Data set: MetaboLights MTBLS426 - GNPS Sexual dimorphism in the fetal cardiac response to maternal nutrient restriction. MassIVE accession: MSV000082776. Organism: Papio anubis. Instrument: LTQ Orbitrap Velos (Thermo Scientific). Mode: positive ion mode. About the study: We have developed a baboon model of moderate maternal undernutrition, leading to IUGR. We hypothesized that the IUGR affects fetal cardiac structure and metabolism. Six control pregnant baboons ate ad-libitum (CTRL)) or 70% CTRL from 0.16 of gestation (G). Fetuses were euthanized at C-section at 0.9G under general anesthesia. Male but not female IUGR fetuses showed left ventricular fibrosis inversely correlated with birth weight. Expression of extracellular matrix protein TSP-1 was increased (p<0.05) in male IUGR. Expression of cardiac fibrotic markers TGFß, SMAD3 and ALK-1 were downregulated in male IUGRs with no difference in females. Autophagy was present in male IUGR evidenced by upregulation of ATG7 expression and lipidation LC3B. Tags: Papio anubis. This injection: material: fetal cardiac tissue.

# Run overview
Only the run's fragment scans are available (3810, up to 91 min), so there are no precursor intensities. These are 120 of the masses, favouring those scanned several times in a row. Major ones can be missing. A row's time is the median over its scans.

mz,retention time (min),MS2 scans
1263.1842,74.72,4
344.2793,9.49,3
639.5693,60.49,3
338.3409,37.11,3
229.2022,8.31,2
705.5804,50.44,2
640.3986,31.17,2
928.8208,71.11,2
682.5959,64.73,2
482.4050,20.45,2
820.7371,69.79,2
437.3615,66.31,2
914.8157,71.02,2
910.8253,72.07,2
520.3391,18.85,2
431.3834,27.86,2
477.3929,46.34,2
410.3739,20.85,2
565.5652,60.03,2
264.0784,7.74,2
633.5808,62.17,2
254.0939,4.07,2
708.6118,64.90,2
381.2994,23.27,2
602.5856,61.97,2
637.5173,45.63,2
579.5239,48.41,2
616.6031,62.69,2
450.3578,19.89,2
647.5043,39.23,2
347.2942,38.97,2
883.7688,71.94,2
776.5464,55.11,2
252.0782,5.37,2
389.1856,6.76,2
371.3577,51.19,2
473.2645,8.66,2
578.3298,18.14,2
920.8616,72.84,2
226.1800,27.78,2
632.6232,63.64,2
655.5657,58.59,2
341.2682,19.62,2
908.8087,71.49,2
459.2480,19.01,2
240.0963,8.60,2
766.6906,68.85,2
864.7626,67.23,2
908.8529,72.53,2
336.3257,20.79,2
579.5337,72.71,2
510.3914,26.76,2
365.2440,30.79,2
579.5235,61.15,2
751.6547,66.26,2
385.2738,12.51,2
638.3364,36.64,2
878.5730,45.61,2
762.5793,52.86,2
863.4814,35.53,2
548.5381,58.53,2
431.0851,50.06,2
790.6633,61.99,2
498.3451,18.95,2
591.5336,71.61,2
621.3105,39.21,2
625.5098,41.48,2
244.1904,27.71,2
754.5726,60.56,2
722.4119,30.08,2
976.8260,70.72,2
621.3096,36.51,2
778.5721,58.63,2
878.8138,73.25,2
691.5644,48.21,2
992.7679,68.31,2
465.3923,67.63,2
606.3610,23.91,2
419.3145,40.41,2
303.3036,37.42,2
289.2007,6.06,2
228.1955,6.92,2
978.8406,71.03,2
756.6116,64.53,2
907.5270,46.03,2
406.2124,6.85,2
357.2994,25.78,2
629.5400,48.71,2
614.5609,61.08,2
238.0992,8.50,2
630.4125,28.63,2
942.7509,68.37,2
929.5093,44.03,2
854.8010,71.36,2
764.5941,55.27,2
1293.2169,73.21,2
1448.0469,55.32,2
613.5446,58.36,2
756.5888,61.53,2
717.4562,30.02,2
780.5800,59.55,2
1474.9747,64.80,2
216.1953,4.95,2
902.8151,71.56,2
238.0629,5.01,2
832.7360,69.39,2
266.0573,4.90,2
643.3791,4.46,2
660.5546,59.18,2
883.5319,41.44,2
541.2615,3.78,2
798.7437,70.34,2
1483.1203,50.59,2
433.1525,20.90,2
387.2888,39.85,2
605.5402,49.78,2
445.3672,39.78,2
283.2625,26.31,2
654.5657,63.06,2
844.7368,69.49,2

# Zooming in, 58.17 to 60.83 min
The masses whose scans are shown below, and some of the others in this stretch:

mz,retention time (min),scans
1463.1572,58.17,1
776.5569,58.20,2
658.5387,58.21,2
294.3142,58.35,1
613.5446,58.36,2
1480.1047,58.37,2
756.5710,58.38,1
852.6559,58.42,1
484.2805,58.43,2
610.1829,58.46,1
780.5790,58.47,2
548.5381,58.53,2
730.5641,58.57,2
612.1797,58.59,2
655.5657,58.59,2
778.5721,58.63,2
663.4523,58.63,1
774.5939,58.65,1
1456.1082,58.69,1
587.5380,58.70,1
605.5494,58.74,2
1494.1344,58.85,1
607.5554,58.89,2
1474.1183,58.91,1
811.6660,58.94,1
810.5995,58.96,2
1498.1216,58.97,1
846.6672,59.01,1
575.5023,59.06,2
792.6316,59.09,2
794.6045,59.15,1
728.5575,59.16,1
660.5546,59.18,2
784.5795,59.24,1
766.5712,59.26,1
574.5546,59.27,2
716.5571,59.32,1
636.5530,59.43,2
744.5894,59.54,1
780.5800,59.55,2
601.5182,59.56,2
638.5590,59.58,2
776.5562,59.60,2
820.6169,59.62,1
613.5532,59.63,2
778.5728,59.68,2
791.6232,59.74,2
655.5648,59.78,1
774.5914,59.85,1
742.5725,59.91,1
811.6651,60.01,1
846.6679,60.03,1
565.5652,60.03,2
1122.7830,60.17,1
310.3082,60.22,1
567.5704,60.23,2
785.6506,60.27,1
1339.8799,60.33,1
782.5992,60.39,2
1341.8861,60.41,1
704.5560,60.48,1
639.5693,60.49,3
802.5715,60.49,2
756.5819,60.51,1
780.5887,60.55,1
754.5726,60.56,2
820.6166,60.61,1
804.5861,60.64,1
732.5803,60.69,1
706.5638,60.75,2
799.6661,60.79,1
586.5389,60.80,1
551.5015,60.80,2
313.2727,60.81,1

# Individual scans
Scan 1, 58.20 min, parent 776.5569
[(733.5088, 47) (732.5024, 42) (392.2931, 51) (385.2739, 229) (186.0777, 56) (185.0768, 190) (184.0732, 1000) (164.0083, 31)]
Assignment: Ion formula C45H79NO7P+; adduct and structure open. Confidence 0.99. Class: Glycerophospholipids.
Peak assignments: 184.0732 = C5H15NO4P+ | 385.2739 = C25H37O3+

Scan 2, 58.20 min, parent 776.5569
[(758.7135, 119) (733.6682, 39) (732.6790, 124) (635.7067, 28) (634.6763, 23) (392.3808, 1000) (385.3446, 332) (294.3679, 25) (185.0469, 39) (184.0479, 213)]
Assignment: Tentative composition C45H79NO7P+. Much of the strong signal is not assigned to this ion.

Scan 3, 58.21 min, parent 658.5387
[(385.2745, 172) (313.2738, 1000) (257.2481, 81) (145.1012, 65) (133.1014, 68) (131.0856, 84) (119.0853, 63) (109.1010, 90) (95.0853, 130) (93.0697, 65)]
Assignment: DG 16:0_22:6, C41H68O5, [M+NH4]+ (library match). Double-bond positions are not determined.
Peak assignments: 93.0697 = C7H9+ | 95.0853 = C7H11+ | 109.1010 = C8H13+ | 119.0853 = C9H11+ | 131.0856 = C10H11+ | 133.1014 = C10H13+ | 145.1012 = C11H13+ | 257.2481 = C16H33O2+ | 313.2738 = C19H37O3+ | 385.2745 = C25H37O3+

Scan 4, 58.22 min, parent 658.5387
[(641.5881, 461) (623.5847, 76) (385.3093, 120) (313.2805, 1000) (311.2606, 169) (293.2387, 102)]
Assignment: Tentative composition C41H72NO5+. Much of the strong signal is not assigned to this ion.

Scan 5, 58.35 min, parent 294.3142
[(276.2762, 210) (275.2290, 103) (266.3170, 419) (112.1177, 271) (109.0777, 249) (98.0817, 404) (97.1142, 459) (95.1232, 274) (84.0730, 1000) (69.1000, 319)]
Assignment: Unknown.

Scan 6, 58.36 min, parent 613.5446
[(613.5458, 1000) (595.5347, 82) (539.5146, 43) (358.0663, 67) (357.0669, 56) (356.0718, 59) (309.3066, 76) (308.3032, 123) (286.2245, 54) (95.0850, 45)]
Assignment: Precursor loses H2O to 595.5347. Low-mass fragments fit 95.0850 C7H11+.

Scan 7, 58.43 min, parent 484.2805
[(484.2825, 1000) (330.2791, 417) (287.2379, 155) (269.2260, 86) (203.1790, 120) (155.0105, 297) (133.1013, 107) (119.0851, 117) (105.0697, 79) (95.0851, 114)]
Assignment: Ranked ion formulas (unconfirmed): C25H43NO6P+, score 0.76. Top candidate: [M+H]+ of C25H42NO6P. If C25H43NO6P+: fragment formulas: 330.2791 C22H36NO+, 287.2379 C20H31O+, 269.2260 C20H29+, 203.1790 C15H23+, 155.0105 C3H8O5P+, 133.1013 C10H13+, 119.0851 C9H11+, 105.0697 C8H9+, 95.0851 C7H11+.

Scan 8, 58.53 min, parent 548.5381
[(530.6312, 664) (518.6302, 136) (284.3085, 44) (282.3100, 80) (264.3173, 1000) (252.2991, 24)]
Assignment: Ion formula C36H70NO2+; adduct and structure open. A better scan would help confirm this. Much of the strong signal is not assigned to this ion.

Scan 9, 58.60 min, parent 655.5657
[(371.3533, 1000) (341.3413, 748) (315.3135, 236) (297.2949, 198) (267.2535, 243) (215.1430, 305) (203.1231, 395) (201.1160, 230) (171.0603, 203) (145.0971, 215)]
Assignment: Ion formula C43H75O4+; adduct and structure open. A better scan would help confirm this. Much of the strong signal is not assigned to this ion.

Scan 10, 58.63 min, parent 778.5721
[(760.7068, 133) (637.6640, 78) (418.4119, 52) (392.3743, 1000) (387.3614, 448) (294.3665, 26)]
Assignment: Tentative composition C45H81NO7P+. Much of the strong signal is not assigned to this ion.

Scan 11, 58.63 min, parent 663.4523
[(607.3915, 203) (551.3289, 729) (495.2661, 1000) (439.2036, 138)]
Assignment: Likely Tris(2,4-di-tert-butylphenyl)phosphate, CC(C)(C)c1ccc(OP(=O)(Oc2ccc(C(C)(C)C)cc2C(C)(C)C)Oc2ccc(C(C)(C)C)cc2C(C)(C)C)c(C(C)(C)C)c1 (C42H63O4P, [M+H]+). Confidence 0.80.
Peak assignments: 439.2036 = C26H32O4P+ | 495.2661 = C30H40O4P+ | 551.3289 = C34H48O4P+ | 607.3915 = C38H56O4P+ (C4H8 lost)
Possible structures for C42H63O4P [M+H]+ (probability): 0.80 Tris(2,4-di-tert-butylphenyl)phosphate, CC(C)(C)c1ccc(OP(=O)(Oc2ccc(C(C)(C)C)cc2C(C)(C)C)Oc2ccc(C(C)(C)C)cc2C(C)(C)C)c(C(C)(C)C)c1 | 0.04 tris(3,5-ditert-butylphenyl) phosphate, CC(C)(C)c1cc(OP(=O)(Oc2cc(C(C)(C)C)cc(C(C)(C)C)c2)Oc2cc(C(C)(C)C)cc(C(C)(C)C)c2)cc(C(C)(C)C)c1 | 0.16 not listed

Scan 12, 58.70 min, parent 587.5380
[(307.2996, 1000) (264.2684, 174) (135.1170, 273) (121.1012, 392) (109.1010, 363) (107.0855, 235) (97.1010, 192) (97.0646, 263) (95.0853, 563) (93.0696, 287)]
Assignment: Tentative composition C39H71O3+.
Peak assignments: 93.0696 = C7H9+ | 95.0853 = C7H11+ | 97.0646 = C6H9O+ | 97.1010 = C7H13+ | 107.0855 = C8H11+ | 109.1010 = C8H13+ | 121.1012 = C9H13+ | 135.1170 = C10H15+ | 307.2996 = C21H39O+

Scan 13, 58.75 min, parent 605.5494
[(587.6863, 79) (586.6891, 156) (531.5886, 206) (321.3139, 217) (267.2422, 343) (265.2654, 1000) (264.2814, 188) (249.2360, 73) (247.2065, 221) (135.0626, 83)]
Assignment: Tentative composition C39H73O4+. Much of the strong signal is not assigned to this ion.

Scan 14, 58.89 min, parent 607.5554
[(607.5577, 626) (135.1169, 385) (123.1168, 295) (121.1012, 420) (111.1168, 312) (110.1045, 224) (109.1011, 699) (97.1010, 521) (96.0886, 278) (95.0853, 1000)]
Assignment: Tentative composition C39H73O4+. What was isolated is the M+2 isotope of that ion. Confidence 0.50.

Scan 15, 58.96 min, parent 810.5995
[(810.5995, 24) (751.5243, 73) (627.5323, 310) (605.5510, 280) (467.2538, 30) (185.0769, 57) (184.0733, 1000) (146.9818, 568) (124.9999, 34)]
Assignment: Likely the lipid PC 38:4 (C46H84NO8P, [M+H]+). A better scan would help confirm this. Confidence 0.75.
Peak assignments: 184.0733 = C5H15NO4P+ | 605.5510 = C39H73O4+ | 627.5323 = C41H71O4+ | 751.5243 = C43H76O8P+ (C3H9N lost) | 810.5995 = C46H85NO8P+ precursor

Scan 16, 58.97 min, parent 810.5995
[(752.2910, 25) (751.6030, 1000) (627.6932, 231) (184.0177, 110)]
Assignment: Tentative composition C46H85NO8P+. Confidence 0.88. Class: Glycerophospholipids.
Peak assignments: 751.6030 = C45H84O6P+ (CHNO2 lost)

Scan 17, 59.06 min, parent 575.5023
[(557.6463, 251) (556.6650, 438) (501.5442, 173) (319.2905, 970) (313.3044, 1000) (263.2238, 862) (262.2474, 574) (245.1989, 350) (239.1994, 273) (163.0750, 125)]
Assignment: Ion formula C37H67O4+; adduct and structure open. A better scan would help confirm this. Much of the strong signal is not assigned to this ion.

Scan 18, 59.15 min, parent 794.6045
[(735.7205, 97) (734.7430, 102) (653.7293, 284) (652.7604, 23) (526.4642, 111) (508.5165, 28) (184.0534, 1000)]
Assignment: Tentative composition C46H85NO7P+.

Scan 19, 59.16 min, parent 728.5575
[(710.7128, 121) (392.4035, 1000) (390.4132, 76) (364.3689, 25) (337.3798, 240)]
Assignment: Ion formula C41H79NO7P+; adduct and structure open. A better scan would help confirm this.

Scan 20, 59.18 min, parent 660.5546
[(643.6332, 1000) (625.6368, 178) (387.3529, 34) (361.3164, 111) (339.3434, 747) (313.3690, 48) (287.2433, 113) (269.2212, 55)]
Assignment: Ion formula C41H74NO5+; adduct and structure open. A better scan would help confirm this. Much of the strong signal is not assigned to this ion.

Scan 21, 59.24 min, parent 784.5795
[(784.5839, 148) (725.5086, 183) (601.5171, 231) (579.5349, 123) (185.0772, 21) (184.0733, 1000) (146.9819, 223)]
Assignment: Tentative composition C42H84NNaO8P+. Confidence 0.63. Class: Glycerophospholipids.
Peak assignments: 146.9819 = C2H5NaO4P+ | 725.5086 = C39H75NaO8P+ (C3H9N lost) | 784.5839 = C42H84NNaO8P+ precursor

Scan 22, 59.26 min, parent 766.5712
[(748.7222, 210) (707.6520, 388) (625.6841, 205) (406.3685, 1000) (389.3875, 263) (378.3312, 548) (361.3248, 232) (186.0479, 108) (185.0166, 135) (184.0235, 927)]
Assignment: Tentative composition C44H81NO7P+. A better scan would help confirm this.

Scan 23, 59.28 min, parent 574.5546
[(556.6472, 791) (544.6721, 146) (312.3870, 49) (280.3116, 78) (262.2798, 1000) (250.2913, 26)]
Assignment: Ion formula C38H72NO2+; adduct and structure open. A better scan would help confirm this. Much of the strong signal is not assigned to this ion.

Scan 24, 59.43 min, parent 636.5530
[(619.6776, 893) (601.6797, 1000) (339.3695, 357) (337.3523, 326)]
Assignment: Likely inorganic or metal-containing ion. Confidence 0.80.

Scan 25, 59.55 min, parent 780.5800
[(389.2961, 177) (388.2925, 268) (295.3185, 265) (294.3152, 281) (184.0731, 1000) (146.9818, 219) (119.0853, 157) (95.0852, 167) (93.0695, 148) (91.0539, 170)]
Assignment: Tentative composition C45H81NO7P+. What was isolated is the M+2 isotope of that ion. Confidence 0.75.

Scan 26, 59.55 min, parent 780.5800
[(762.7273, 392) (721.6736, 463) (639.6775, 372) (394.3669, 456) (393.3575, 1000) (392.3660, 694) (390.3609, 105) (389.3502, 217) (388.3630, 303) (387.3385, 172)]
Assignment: Tentative composition C45H81NO7P+. What was isolated is the M+2 isotope of that ion.

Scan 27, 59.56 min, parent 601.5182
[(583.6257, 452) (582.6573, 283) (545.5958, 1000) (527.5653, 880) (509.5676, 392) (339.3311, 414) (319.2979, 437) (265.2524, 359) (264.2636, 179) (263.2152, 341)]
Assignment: Tentative composition C39H69O4+. Much of the strong signal is not assigned to this ion.

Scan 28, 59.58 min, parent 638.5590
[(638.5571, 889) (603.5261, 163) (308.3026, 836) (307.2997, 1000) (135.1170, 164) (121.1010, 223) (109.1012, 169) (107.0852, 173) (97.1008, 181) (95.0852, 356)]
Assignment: Low-mass fragments fit 135.1170 C10H15+, 121.1010 C9H13+, 109.1012 C8H13+, 107.0852 C8H11+, 97.1008 C7H13+, 95.0852 C7H11+.

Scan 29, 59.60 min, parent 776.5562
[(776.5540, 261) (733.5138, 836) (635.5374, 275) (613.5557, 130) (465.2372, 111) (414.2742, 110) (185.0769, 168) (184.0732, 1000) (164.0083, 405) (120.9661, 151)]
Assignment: Tentative composition C43H80NNaO7P+. This ion alone may not settle the call. Confidence 0.74.
Peak assignments: 164.0083 = C2H8NNaO4P+ | 465.2372 = C23H39NaO6P+ | 733.5138 = C41H75NaO7P+ (C2H5N lost) | 776.5540 = C43H80NNaO7P+ precursor

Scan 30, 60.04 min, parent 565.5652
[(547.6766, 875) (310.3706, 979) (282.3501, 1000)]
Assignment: Ion formula C36H73N2O2+; adduct and structure open. A better scan would help confirm this. Much of the strong signal is not assigned to this ion.

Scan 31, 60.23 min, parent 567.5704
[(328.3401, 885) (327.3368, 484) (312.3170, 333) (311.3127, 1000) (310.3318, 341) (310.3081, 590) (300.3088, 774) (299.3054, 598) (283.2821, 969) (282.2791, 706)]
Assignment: Ion formula C36H73N2O2+; adduct and structure open. What was isolated is the M+2 isotope of that ion.

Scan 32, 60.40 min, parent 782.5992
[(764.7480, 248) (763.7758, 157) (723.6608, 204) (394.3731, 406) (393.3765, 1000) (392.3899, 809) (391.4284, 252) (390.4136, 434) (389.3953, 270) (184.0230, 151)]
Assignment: Tentative composition C45H85NO7P+. A better scan would help confirm this.

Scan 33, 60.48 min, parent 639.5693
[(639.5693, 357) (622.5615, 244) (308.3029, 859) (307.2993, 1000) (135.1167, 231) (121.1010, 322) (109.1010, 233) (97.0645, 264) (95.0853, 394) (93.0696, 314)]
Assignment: Tentative composition C43H75O3+.
Peak assignments: 93.0696 = C7H9+ | 95.0853 = C7H11+ | 97.0645 = C6H9O+ | 109.1010 = C8H13+ | 121.1010 = C9H13+ | 135.1167 = C10H15+ | 307.2993 = C21H39O+ | 639.5693 = C43H75O3+ precursor

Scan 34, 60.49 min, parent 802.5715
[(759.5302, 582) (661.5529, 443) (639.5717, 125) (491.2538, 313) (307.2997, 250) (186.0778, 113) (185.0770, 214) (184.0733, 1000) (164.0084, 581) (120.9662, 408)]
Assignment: Tentative composition C45H82NNaO7P+. Confidence 0.88. Class: Glycerophospholipids.
Peak assignments: 164.0084 = C2H8NNaO4P+ | 307.2997 = C21H39O+ | 491.2538 = C25H41NaO6P+ | 759.5302 = C43H77NaO7P+ (C2H5N lost)

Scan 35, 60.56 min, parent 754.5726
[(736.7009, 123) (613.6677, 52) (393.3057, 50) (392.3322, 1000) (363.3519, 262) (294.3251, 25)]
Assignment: Ion formula C43H81NO7P+; adduct and structure open. Confidence 0.98. Class: Glycerophospholipids. A better scan would help confirm this.
Peak assignments: 392.3322 = C28H42N+

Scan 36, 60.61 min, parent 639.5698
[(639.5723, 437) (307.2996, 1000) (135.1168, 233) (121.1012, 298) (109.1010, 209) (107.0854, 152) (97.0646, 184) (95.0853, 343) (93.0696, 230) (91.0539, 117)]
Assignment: Tentative composition C43H75O3+.
Peak assignments: 91.0539 = C7H7+ | 93.0696 = C7H9+ | 95.0853 = C7H11+ | 97.0646 = C6H9O+ | 107.0854 = C8H11+ | 109.1010 = C8H13+ | 121.1012 = C9H13+ | 135.1168 = C10H15+ | 307.2996 = C21H39O+ | 639.5723 = C43H75O3+ precursor

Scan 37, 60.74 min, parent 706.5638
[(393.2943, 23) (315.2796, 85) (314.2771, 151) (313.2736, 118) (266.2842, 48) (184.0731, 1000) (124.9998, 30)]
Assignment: Tentatively the lipid PE O-34:1 (C39H78NO7P, [M+H]+). What was isolated is the M+2 isotope of that ion. Confidence 0.70.

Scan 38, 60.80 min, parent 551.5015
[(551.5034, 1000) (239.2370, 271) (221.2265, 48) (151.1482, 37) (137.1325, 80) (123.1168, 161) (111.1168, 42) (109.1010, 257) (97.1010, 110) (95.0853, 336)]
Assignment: Ion formula C35H67O4+; adduct and structure open. Confidence 1.00. Class: Glycerolipids.
Peak assignments: 95.0853 = C7H11+ | 97.1010 = C7H13+ | 109.1010 = C8H13+ | 111.1168 = C8H15+ | 123.1168 = C9H15+ | 137.1325 = C10H17+ | 151.1482 = C11H19+ | 221.2265 = C16H29+ | 239.2370 = C16H31O+ | 551.5034 = C35H67O4+ precursor

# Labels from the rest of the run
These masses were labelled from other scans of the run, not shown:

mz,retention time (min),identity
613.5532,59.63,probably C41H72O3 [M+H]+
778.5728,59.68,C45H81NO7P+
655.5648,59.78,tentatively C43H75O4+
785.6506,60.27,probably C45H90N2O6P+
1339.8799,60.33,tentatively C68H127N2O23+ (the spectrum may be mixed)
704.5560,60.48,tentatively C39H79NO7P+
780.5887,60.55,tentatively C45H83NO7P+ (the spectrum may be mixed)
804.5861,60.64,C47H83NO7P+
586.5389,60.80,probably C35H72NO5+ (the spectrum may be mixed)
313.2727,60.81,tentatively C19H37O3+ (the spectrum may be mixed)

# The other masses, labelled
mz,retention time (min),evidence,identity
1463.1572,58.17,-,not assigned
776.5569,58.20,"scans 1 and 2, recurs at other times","C45H79NO7P+ (perhaps background, or a peak's tail)"
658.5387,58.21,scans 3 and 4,"putatively DG 16:0_22:6, C41H68O5 [M+NH4]+"
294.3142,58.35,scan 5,not assigned
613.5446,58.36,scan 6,not assigned
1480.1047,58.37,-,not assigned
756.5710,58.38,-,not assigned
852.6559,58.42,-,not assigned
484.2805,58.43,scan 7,not assigned
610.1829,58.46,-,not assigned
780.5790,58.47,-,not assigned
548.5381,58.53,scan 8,probably C36H70NO2+ (the spectrum may be mixed)
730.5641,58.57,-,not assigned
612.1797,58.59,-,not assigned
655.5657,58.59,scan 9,probably C43H75O4+ (the spectrum may be mixed)
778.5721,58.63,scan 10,tentatively C45H81NO7P+ (the spectrum may be mixed)
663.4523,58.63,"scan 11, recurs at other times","likely Tris(2,4-di-tert-butylphenyl)phosphate, C42H63O4P [M+H]+, usually a lab contaminant (perhaps background, or a peak's tail)"
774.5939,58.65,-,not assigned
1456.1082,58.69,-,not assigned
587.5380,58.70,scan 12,tentatively C39H71O3+
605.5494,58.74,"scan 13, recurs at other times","tentatively C39H73O4+ (the spectrum may be mixed) (perhaps background, or a peak's tail)"
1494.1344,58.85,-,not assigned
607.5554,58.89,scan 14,perhaps an isotope peak of C39H73O4+
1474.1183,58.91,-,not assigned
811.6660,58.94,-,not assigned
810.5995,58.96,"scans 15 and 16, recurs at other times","likely PC 38:4, C46H84NO8P [M+H]+ (perhaps background, or a peak's tail)"
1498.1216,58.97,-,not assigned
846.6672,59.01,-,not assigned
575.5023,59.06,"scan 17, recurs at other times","probably C37H67O4+ (the spectrum may be mixed) (perhaps background, or a peak's tail)"
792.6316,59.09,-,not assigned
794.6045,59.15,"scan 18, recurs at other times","tentatively C46H85NO7P+ (perhaps background, or a peak's tail)"
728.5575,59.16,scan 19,probably C41H79NO7P+
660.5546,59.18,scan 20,probably C41H74NO5+ (the spectrum may be mixed)
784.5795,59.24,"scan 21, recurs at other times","tentatively C42H84NNaO8P+ (perhaps background, or a peak's tail)"
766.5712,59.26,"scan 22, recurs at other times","tentatively C44H81NO7P+ (perhaps background, or a peak's tail)"
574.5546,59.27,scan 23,probably C38H72NO2+ (the spectrum may be mixed)
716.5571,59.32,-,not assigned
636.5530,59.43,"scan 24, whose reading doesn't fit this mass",not assigned
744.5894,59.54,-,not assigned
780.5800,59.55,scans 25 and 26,perhaps an isotope peak of C45H81NO7P+
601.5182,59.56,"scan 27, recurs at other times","tentatively C39H69O4+ (the spectrum may be mixed) (perhaps background, or a peak's tail)"
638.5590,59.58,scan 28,not assigned
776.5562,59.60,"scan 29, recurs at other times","tentatively C43H80NNaO7P+ (perhaps background, or a peak's tail)"
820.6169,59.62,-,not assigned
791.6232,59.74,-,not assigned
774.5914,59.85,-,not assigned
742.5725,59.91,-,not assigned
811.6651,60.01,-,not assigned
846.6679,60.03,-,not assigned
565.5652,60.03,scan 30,probably C36H73N2O2+ (the spectrum may be mixed)
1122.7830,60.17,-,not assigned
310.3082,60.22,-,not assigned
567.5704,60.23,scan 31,perhaps an isotope peak of C36H73N2O2+
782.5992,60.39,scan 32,tentatively C45H85NO7P+
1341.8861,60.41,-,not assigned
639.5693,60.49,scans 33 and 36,tentatively C43H75O3+
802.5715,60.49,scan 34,tentatively C45H82NNaO7P+
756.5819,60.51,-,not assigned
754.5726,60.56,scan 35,probably C43H81NO7P+
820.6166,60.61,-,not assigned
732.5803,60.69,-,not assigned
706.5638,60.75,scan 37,perhaps an isotope peak of C39H79NO7P+
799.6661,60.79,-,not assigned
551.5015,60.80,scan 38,C35H67O4+